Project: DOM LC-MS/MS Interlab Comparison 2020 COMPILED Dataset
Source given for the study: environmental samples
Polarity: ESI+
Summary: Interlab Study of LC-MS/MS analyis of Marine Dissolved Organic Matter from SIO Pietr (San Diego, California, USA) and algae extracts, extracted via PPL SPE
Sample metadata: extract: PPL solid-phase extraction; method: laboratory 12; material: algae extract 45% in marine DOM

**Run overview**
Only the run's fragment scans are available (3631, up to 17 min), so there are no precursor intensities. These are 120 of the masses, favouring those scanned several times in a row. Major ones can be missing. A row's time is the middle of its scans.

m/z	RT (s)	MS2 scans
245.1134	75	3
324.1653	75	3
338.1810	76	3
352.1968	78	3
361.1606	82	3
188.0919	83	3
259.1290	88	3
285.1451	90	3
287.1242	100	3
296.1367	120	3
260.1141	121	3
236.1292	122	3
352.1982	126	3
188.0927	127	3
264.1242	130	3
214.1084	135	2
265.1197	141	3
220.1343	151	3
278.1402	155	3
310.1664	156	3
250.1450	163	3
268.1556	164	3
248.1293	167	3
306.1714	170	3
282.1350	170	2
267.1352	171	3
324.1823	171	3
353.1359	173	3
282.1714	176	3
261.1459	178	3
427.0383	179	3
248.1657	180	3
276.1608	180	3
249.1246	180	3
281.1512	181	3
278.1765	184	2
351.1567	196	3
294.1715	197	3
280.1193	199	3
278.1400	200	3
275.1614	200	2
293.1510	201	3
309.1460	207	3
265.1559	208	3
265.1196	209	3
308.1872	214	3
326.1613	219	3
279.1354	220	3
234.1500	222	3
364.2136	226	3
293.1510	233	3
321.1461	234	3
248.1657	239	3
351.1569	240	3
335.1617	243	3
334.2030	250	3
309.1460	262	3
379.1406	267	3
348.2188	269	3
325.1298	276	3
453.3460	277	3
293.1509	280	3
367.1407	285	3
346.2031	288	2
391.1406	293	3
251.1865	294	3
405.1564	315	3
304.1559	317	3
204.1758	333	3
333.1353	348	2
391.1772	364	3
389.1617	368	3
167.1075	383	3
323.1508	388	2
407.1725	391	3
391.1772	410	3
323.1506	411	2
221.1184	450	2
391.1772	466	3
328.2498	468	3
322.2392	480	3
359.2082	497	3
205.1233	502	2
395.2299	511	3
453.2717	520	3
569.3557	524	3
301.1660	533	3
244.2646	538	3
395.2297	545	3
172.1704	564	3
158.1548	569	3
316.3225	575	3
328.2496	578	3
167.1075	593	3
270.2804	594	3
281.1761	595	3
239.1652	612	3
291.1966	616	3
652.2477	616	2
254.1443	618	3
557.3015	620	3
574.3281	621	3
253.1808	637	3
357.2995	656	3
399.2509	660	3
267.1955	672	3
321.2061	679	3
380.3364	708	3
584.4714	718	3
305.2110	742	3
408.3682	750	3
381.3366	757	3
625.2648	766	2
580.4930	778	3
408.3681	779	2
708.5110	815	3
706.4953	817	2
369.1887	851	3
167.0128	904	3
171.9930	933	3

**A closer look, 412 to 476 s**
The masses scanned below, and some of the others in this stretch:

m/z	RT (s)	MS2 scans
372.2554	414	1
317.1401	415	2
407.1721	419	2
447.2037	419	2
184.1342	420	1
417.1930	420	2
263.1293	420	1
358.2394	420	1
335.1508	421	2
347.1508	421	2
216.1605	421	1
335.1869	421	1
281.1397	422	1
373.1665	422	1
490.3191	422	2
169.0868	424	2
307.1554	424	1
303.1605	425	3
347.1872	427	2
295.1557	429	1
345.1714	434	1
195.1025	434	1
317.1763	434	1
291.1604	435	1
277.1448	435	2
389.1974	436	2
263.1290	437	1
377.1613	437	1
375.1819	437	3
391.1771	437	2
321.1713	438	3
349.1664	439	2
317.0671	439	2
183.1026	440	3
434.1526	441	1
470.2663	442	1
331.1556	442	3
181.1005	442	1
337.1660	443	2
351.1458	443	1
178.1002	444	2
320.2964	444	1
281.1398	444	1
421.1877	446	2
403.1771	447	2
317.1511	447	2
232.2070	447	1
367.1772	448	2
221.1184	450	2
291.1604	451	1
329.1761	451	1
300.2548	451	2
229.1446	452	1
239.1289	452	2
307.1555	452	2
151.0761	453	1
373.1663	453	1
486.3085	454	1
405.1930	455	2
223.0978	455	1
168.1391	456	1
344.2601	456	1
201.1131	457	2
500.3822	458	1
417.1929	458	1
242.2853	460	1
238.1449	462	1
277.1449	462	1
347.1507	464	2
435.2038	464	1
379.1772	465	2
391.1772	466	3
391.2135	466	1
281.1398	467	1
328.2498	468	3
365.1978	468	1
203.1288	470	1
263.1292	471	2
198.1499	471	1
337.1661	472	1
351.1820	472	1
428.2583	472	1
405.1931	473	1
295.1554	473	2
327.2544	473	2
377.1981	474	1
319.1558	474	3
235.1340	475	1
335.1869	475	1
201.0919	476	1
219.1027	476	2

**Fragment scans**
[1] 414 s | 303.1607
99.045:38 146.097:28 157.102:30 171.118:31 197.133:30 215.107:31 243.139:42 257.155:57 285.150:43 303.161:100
Ion formula C18H23O4+; adduct and structure open.
Peak formulas, by exact mass: 99.045 C5H7O2+; 157.102 C12H13+; 171.118 C13H15+; 197.133 C15H17+; 215.107 C14H15O2+ (C4H8O2 lost); 243.139 C16H19O2+ (C2H4O2 lost); 257.155 C17H21O2+ (CH2O2 lost); 285.150 C18H21O3+ (H2O lost); 303.161 C18H23O4+ (precursor)

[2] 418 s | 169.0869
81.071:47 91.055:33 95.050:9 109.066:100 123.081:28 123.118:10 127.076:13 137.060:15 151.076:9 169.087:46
Level 3: related to the [M+H-H2O]+ ion of Vanylglycol, COc1cc(C(O)CO)ccc1O, with +H2 (+2.0157 Da). That gives C9H13O3+. Treat the relationship as a lead only.
Peak formulas, by exact mass: 81.071 C6H9+ (C3H4O3 lost); 91.055 C7H7+ (C2H6O3 lost); 95.050 C6H7O+ (C3H6O2 lost); 109.066 C7H9O+ (C2H4O2 lost); 127.076 C7H11O2+ (C2H2O lost); 137.060 C8H9O2+ (CH4O lost); 151.076 C9H11O2+ (H2O lost); 169.087 C9H13O3+ (precursor)

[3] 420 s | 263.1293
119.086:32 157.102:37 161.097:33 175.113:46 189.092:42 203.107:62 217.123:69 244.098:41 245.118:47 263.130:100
Ion formula C15H19O4+; adduct and structure open.
Peak formulas, by exact mass: 119.086 C9H11+; 157.102 C12H13+; 161.097 C11H13O+; 175.113 C12H15O+ (C3H4O3 lost); 189.092 C12H13O2+ (C3H6O2 lost); 203.107 C13H15O2+ (C2H4O2 lost); 217.123 C14H17O2+ (CH2O2 lost); 245.118 C15H17O3+ (H2O lost); 263.130 C15H19O4+ (precursor)

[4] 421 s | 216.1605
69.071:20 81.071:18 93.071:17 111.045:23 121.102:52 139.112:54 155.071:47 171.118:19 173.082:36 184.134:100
C11H22NO3+; most likely C11H21NO3 as [M+H]+. No structure assigned.
Peak formulas, by exact mass: 69.071 C5H9+; 81.071 C6H9+; 93.071 C7H9+; 111.045 C6H7O2+; 139.112 C9H15O+ (C2H7NO2 lost); 184.134 C10H18NO2+ (CH4O lost)

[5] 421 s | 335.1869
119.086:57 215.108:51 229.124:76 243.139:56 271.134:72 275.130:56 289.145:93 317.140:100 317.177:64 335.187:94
Ion formula C19H27O5+; adduct and structure open.
Peak formulas, by exact mass: 119.086 C9H11+; 215.108 C14H15O2+; 229.124 C15H17O2+; 243.139 C16H19O2+ (C3H8O3 lost); 271.134 C17H19O3+; 275.130 C16H19O4+ (C3H8O lost); 289.145 C17H21O4+ (C2H6O lost); 317.177 C19H25O4+ (H2O lost); 335.187 C19H27O5+ (precursor)

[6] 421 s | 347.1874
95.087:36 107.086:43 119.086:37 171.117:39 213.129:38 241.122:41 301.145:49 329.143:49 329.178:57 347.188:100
Ion formula C20H27O5+; adduct and structure open.
Peak formulas, by exact mass: 95.087 C7H11+; 107.086 C8H11+; 119.086 C9H11+; 171.117 C13H15+; 213.129 C15H17O+; 301.145 C18H21O4+ (C2H6O lost); 329.178 C20H25O4+ (H2O lost); 347.188 C20H27O5+ (precursor)

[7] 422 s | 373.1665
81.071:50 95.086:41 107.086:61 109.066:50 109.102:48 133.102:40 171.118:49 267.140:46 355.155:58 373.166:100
Ion formula C21H25O6+; adduct and structure open.
Peak formulas, by exact mass: 81.071 C6H9+; 95.086 C7H11+; 107.086 C8H11+; 109.066 C7H9O+; 109.102 C8H13+; 171.118 C13H15+; 267.140 C18H19O2+; 355.155 C21H23O5+ (H2O lost); 373.166 C21H25O6+ (precursor)

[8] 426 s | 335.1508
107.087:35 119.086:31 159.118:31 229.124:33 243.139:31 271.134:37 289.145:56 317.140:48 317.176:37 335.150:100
Ion formula C18H23O6+; adduct and structure open.
Peak formulas, by exact mass: 107.087 C8H11+; 119.086 C9H11+; 159.118 C12H15+; 229.124 C15H17O2+; 243.139 C16H19O2+ (C2H4O4 lost); 271.134 C17H19O3+ (CH2O2 + H2O lost); 289.145 C17H21O4+ (CH2O2 lost); 317.140 C18H21O5+ (H2O lost); 335.150 C18H23O6+ (precursor)

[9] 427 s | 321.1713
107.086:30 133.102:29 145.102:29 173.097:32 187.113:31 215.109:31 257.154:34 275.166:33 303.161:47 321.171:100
C18H25O5+; most likely C18H24O5 as [M+H]+. No structure assigned.
Peak formulas, by exact mass: 107.086 C8H11+; 145.102 C11H13+; 173.097 C12H13O+; 187.113 C13H15O+; 215.109 C14H15O2+; 257.154 C17H21O2+ (CH2O2 + H2O lost); 275.166 C17H23O3+ (CH2O2 lost); 303.161 C18H23O4+ (H2O lost); 321.171 C18H25O5+ (precursor)

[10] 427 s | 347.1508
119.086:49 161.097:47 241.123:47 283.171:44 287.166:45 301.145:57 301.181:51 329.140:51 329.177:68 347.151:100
Ion formula C19H23O6+; adduct and structure open. A better scan would help confirm this.
Peak formulas, by exact mass: 119.086 C9H11+; 161.097 C11H13O+; 241.123 C16H17O2+; 301.145 C18H21O4+ (CH2O2 lost); 329.140 C19H21O5+ (H2O lost); 347.151 C19H23O6+ (precursor)

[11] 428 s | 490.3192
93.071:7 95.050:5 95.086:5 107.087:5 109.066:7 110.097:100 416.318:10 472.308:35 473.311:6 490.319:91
Ion formula C28H44NO6+; adduct and structure open.
Peak formulas, by exact mass: 93.071 C7H9+; 95.050 C6H7O+; 95.086 C7H11+; 107.087 C8H11+; 109.066 C7H9O+; 110.097 C7H12N+; 416.318 C26H42NO3+ (C2H2O3 lost); 472.308 C28H42NO5+ (H2O lost); 490.319 C28H44NO6+ (precursor)

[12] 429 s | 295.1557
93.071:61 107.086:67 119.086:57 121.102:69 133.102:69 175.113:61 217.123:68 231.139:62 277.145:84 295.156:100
Level 3: related to the [M+H-2H2O]+ ion of Dihydroartemisinin, CC1CCC2C(C)C(O)OC3OC4(C)CCC1C32OO4, with +CH2O2 (+46.0055 Da). Ion formula C16H23O5+. Treat the relationship as a lead only.
Peak formulas, by exact mass: 93.071 C7H9+; 107.086 C8H11+; 119.086 C9H11+; 175.113 C12H15O+; 217.123 C14H17O2+ (C2H6O3 lost); 231.139 C15H19O2+ (CH2O2 + H2O lost); 277.145 C16H21O4+ (H2O lost); 295.156 C16H23O5+ (precursor)

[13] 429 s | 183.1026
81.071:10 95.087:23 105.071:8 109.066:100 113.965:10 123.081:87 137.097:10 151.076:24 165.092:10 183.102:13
Ion formula C10H15O3+; adduct and structure open.
Peak formulas, by exact mass: 81.071 C6H9+; 95.087 C7H11+ (C3H4O3 lost); 105.071 C8H9+ (C2H6O3 lost); 109.066 C7H9O+ (C3H6O2 lost); 137.097 C9H13O+ (CH2O2 lost); 151.076 C9H11O2+ (CH4O lost); 165.092 C10H13O2+ (H2O lost); 183.102 C10H15O3+ (precursor)

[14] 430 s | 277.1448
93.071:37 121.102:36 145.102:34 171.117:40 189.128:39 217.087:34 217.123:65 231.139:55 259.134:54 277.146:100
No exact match. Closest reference: Burrodin, C=C1C(=O)OC2CC(C)C3C(O)CC(=O)C3(C)CC12 ([M+H]+ 265.1434), shifted by +12.0000 (+C). That gives C16H20O4 ([M+H]+). The link is tentative.
Peak formulas, by exact mass: 93.071 C7H9+; 145.102 C11H13+; 171.117 C13H15+; 189.128 C13H17O+ (C3H4O3 lost); 217.123 C14H17O2+ (C2H4O2 lost); 231.139 C15H19O2+ (CH2O2 lost); 259.134 C16H19O3+ (H2O lost); 277.146 C16H21O4+ (precursor)

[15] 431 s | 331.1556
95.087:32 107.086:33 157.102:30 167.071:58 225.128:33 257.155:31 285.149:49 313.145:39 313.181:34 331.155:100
Ion formula C19H23O5+; adduct and structure open.
Peak formulas, by exact mass: 95.087 C7H11+; 107.086 C8H11+; 157.102 C12H13+; 167.071 C9H11O3+; 225.128 C16H17O+; 257.155 C17H21O2+ (C2H2O3 lost); 285.149 C18H21O3+ (CH2O2 lost); 313.145 C19H21O4+ (H2O lost); 331.155 C19H23O5+ (precursor)

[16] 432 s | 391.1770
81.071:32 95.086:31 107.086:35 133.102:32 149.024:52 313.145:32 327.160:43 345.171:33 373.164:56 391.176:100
C21H27O7+; most likely C21H26O7 as [M+H]+. No structure assigned.
Structure candidates for C21H26O7 [M+H]+, most likely first: Salvinorin B, COC(=O)C1CC(O)C(=O)C2C1(C)CCC1C(=O)OC(c3ccoc3)CC12C 10%; none of these 90%
Peak formulas, by exact mass: 81.071 C6H9+; 95.086 C7H11+; 107.086 C8H11+; 149.024 C8H5O3+; 313.145 C19H21O4+ (C2H6O3 lost); 327.160 C20H23O4+ (CH2O2 + H2O lost); 345.171 C20H25O5+ (CH2O2 lost); 391.176 C21H27O7+ (precursor)

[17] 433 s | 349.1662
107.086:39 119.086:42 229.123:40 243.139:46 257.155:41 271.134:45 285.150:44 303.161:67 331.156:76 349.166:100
Ion formula C19H25O6+; adduct and structure open.
Peak formulas, by exact mass: 107.086 C8H11+; 119.086 C9H11+; 229.123 C15H17O2+; 243.139 C16H19O2+; 257.155 C17H21O2+ (C2H4O4 lost); 271.134 C17H19O3+ (C2H6O3 lost); 285.150 C18H21O3+ (CH2O2 + H2O lost); 303.161 C18H23O4+ (CH2O2 lost); 331.156 C19H23O5+ (H2O lost); 349.166 C19H25O6+ (precursor)

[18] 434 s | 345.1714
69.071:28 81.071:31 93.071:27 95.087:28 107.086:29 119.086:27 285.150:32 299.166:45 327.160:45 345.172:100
Ion formula C20H25O5+; adduct and structure open.
Peak formulas, by exact mass: 69.071 C5H9+; 81.071 C6H9+; 93.071 C7H9+; 95.087 C7H11+; 107.086 C8H11+; 119.086 C9H11+; 285.150 C18H21O3+ (C2H4O2 lost); 299.166 C19H23O3+ (CH2O2 lost); 327.160 C20H23O4+ (H2O lost); 345.172 C20H25O5+ (precursor)

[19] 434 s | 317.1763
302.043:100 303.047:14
Tentative composition C19H25O4+. May be an in-source fragment.

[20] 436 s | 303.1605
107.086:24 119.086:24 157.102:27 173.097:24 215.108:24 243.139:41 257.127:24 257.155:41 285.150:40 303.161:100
Ion formula C18H23O4+; adduct and structure open.
Peak formulas, by exact mass: 107.086 C8H11+; 119.086 C9H11+; 157.102 C12H13+; 173.097 C12H13O+; 215.108 C14H15O2+ (C4H8O2 lost); 243.139 C16H19O2+ (C2H4O2 lost); 257.155 C17H21O2+ (CH2O2 lost); 285.150 C18H21O3+ (H2O lost); 303.161 C18H23O4+ (precursor)

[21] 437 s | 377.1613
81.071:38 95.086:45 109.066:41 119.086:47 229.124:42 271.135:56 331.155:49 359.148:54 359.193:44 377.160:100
C20H25O7+; most likely C20H24O7 as [M+H]+. No structure assigned.
Peak formulas, by exact mass: 81.071 C6H9+; 95.086 C7H11+; 109.066 C7H9O+; 119.086 C9H11+; 229.124 C15H17O2+; 271.135 C17H19O3+; 331.155 C19H23O5+ (CH2O2 lost); 377.160 C20H25O7+ (precursor)

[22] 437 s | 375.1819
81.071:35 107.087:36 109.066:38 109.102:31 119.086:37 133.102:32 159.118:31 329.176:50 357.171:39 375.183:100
Ion formula C21H27O6+; adduct and structure open.
Peak formulas, by exact mass: 81.071 C6H9+; 107.087 C8H11+; 109.066 C7H9O+; 109.102 C8H13+; 119.086 C9H11+; 159.118 C12H15+; 329.176 C20H25O4+ (CH2O2 lost); 357.171 C21H25O5+ (H2O lost); 375.183 C21H27O6+ (precursor)

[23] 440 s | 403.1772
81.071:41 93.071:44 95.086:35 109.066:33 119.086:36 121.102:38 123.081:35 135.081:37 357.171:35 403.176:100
Ion formula C22H27O7+; adduct and structure open.
Peak formulas, by exact mass: 81.071 C6H9+; 93.071 C7H9+; 95.086 C7H11+; 109.066 C7H9O+; 119.086 C9H11+; 357.171 C21H25O5+ (CH2O2 lost); 403.176 C22H27O7+ (precursor)

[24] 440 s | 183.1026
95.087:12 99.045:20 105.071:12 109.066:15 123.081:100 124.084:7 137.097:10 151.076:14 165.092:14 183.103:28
Ion formula C10H15O3+; adduct and structure open.
Peak formulas, by exact mass: 95.087 C7H11+ (C3H4O3 lost); 99.045 C5H7O2+ (C5H8O lost); 105.071 C8H9+ (C2H6O3 lost); 109.066 C7H9O+ (C3H6O2 lost); 137.097 C9H13O+ (CH2O2 lost); 151.076 C9H11O2+ (CH4O lost); 165.092 C10H13O2+ (H2O lost); 183.103 C10H15O3+ (precursor)

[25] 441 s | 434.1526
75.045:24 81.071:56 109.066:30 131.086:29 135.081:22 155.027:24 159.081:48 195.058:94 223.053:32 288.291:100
Small ions: 131.086 C10H11+, 109.066 C7H9O+, 81.071 C6H9+, 75.045 C3H7O2+.

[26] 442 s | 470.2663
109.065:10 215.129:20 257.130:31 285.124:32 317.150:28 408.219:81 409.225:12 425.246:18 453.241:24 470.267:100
Tentative composition C26H36N3O5+. A better scan would help confirm this.
Peak formulas, by exact mass: 109.065 C7H9O+; 215.129 C11H19O4+; 257.130 C15H17N2O2+; 285.124 C16H17N2O3+; 317.150 C17H21N2O4+; 408.219 C25H30NO4+ (CH6N2O lost); 425.246 C25H33N2O4+ (CH3NO lost); 453.241 C26H33N2O5+ (NH3 lost); 470.267 C26H36N3O5+ (precursor)

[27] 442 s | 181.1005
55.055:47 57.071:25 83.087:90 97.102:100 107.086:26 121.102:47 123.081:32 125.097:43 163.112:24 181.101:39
Small ions: 107.086 C8H11+.

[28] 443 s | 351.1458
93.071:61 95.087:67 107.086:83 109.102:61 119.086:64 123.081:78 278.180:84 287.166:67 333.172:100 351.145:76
Tentative composition C18H23O7+.
Peak formulas, by exact mass: 93.071 C7H9+; 95.087 C7H11+; 107.086 C8H11+; 109.102 C8H13+; 119.086 C9H11+; 351.145 C18H23O7+ (precursor)

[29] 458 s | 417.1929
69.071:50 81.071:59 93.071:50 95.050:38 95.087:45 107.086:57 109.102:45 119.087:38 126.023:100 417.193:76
C23H29O7+; most likely C23H28O7 as [M+H]+. No structure assigned.
Peak formulas, by exact mass: 69.071 C5H9+; 81.071 C6H9+; 93.071 C7H9+; 95.050 C6H7O+; 95.087 C7H11+; 107.086 C8H11+; 109.102 C8H13+; 119.087 C9H11+; 417.193 C23H29O7+ (precursor)

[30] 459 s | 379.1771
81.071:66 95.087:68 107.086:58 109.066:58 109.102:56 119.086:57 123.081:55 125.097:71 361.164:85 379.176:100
C20H27O7+; most likely C20H26O7 as [M+H]+. No structure assigned.
Peak formulas, by exact mass: 81.071 C6H9+; 95.087 C7H11+; 107.086 C8H11+; 109.066 C7H9O+; 109.102 C8H13+; 119.086 C9H11+; 125.097 C8H13O+; 379.176 C20H27O7+ (precursor)

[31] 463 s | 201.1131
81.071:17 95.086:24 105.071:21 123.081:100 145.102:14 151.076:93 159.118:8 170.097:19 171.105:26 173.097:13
C10H17O4+; most likely C10H16O4 as [M+H]+. No structure assigned.
Structure candidates for C10H16O4 [M+H]+, most likely first: COC(=O)C1C(CC=O)CC(O)C1C 13%; COC(=O)C1CC2CCC1C(O)C2O 5%; 2-(4-methoxycarbonylcyclohexyl)acetic acid, COC(=O)C1CCC(CC(=O)O)CC1 4%; methyl 5-(5-oxooxolan-2-yl)pentanoate, COC(=O)CCCCC1CCC(=O)O1 3%; none of these 75%
Peak formulas, by exact mass: 81.071 C6H9+; 95.086 C7H11+; 105.071 C8H9+; 151.076 C9H11O2+

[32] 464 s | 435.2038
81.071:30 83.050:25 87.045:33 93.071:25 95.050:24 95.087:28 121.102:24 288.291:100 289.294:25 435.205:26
Tentative composition C23H31O8+.
Peak formulas, by exact mass: 81.071 C6H9+; 83.050 C5H7O+; 87.045 C4H7O2+; 93.071 C7H9+; 95.050 C6H7O+; 95.087 C7H11+; 435.205 C23H31O8+ (precursor)

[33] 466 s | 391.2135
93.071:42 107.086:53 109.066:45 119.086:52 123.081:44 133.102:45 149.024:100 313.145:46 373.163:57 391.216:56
C22H31O6+; most likely C22H30O6 as [M+H]+. No structure assigned.
Structure candidates for C22H30O6 [M+H]+, most likely first: Neoquassin, COC1=CC(C)C2CC3OC(O)CC4C(C)=C(OC)C(=O)C(C2(C)C1=O)C34C 37%; CCOC1OC(=O)C23CCC(C)C(C)(CCC4=CC(=O)OC4)C2CCC2OC213 8%; none of these 55%
Peak formulas, by exact mass: 93.071 C7H9+; 107.086 C8H11+; 109.066 C7H9O+; 119.086 C9H11+; 149.024 C8H5O3+; 313.145 C19H21O4+; 391.216 C22H31O6+ (precursor)

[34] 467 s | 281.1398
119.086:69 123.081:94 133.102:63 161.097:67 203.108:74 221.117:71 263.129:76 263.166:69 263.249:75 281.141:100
C15H21O5+; most likely C15H20O5 as [M+H]+. No structure assigned.
Structure candidates for C15H20O5 [M+H]+, most likely first: Phaseic acid, CC(C=CC1(O)C2(C)COC1(C)CC(=O)C2)=CC(=O)O 10%; none of these 90%
Peak formulas, by exact mass: 119.086 C9H11+; 161.097 C11H13O+; 203.108 C13H15O2+ (C2H6O3 lost); 263.129 C15H19O4+ (H2O lost); 281.141 C15H21O5+ (precursor)

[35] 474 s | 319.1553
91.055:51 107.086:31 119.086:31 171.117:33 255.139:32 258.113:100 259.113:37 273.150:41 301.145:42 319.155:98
C18H23O5+; most likely C18H22O5 as [M+H]+. No structure assigned.
Peak formulas, by exact mass: 91.055 C7H7+; 107.086 C8H11+; 119.086 C9H11+; 171.117 C13H15+; 255.139 C17H19O2+ (CH2O2 + H2O lost); 273.150 C17H21O3+ (CH2O2 lost); 301.145 C18H21O4+ (H2O lost); 319.155 C18H23O5+ (precursor)

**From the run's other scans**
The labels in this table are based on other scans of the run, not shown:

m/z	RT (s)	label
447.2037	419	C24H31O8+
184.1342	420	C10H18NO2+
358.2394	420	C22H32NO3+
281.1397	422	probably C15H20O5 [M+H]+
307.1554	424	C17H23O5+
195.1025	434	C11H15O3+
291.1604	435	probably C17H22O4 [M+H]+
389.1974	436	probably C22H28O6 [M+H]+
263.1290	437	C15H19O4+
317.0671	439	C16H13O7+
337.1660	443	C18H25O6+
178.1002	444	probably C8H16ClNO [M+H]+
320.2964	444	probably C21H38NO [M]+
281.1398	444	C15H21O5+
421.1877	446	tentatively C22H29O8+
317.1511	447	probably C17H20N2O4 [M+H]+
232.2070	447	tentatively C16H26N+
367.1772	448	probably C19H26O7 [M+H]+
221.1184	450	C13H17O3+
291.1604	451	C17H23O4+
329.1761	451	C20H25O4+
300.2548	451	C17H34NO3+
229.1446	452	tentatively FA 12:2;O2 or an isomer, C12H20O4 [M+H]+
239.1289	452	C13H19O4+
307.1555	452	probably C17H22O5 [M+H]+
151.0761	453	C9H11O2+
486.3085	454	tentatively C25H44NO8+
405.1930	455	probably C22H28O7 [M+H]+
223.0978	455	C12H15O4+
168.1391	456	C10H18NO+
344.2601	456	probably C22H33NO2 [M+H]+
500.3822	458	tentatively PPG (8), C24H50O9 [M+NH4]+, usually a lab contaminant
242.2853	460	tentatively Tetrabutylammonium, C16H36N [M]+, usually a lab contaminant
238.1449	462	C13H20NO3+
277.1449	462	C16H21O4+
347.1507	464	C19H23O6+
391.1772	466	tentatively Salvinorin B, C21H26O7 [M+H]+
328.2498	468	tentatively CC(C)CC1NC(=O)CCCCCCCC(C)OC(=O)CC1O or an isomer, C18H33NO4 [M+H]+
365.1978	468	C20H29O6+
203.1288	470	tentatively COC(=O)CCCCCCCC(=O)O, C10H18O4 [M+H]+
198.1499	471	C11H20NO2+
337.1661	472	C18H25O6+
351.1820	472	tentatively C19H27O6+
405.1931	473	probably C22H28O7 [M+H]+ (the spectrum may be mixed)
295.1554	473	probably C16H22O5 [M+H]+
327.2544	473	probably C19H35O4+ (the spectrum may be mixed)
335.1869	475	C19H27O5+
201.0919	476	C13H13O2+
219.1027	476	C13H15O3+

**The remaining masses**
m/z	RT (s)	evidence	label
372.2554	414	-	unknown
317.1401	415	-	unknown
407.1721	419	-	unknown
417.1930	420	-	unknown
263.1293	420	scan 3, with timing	probably [M+H-H2O]+ of the molecule that gives 281.1397 (C15H20O5)
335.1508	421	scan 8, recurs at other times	C18H23O6+ (perhaps background, or a peak's tail)
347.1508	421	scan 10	probably C19H23O6+
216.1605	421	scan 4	probably C11H21NO3 [M+H]+
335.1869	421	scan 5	C19H27O5+
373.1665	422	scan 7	C21H25O6+
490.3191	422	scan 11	C28H44NO6+
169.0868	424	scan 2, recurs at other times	C9H13O3+ (perhaps background, or a peak's tail)
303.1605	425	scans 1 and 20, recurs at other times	C18H23O4+ (perhaps background, or a peak's tail)
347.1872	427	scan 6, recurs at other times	C20H27O5+ (perhaps background, or a peak's tail)
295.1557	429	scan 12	C16H23O5+
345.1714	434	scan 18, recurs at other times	C20H25O5+ (perhaps background, or a peak's tail)
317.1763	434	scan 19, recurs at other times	tentatively C19H25O4+ (perhaps background, or a peak's tail)
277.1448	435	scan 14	probably C16H20O4 [M+H]+
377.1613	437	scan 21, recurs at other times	probably C20H24O7 [M+H]+ (perhaps background, or a peak's tail)
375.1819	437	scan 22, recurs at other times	C21H27O6+ (perhaps background, or a peak's tail)
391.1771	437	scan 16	probably C21H26O7 [M+H]+
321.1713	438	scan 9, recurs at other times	probably C18H24O5 [M+H]+ (perhaps background, or a peak's tail)
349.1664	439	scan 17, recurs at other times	C19H25O6+ (perhaps background, or a peak's tail)
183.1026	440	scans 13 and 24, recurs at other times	C10H15O3+ (perhaps background, or a peak's tail)
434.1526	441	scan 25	unknown
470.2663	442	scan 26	tentatively C26H36N3O5+
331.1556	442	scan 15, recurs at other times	C19H23O5+ (perhaps background, or a peak's tail)
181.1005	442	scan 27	unknown
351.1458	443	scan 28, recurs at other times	tentatively C18H23O7+ (perhaps background, or a peak's tail)
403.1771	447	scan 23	C22H27O7+
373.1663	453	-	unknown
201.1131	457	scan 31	probably C10H16O4 [M+H]+
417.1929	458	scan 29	probably C23H28O7 [M+H]+
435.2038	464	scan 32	tentatively C23H31O8+
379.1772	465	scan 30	probably C20H26O7 [M+H]+
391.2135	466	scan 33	probably C22H30O6 [M+H]+
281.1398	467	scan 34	probably C15H20O5 [M+H]+
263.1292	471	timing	probably [M+H-H2O]+ of the molecule that gives 281.1398 (C15H20O5)
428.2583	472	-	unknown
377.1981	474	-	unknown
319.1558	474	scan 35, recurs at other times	probably C18H22O5 [M+H]+ (perhaps background, or a peak's tail)
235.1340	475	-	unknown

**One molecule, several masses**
- At 422 s, 2 masses probably come from one molecule, C15H20O5: 281.1397 [M+H]+ and 263.1293 [M+H-H2O]+.
- At 467 s, 2 masses probably come from one molecule, C15H20O5: 281.1398 [M+H]+ and 263.1292 [M+H-H2O]+.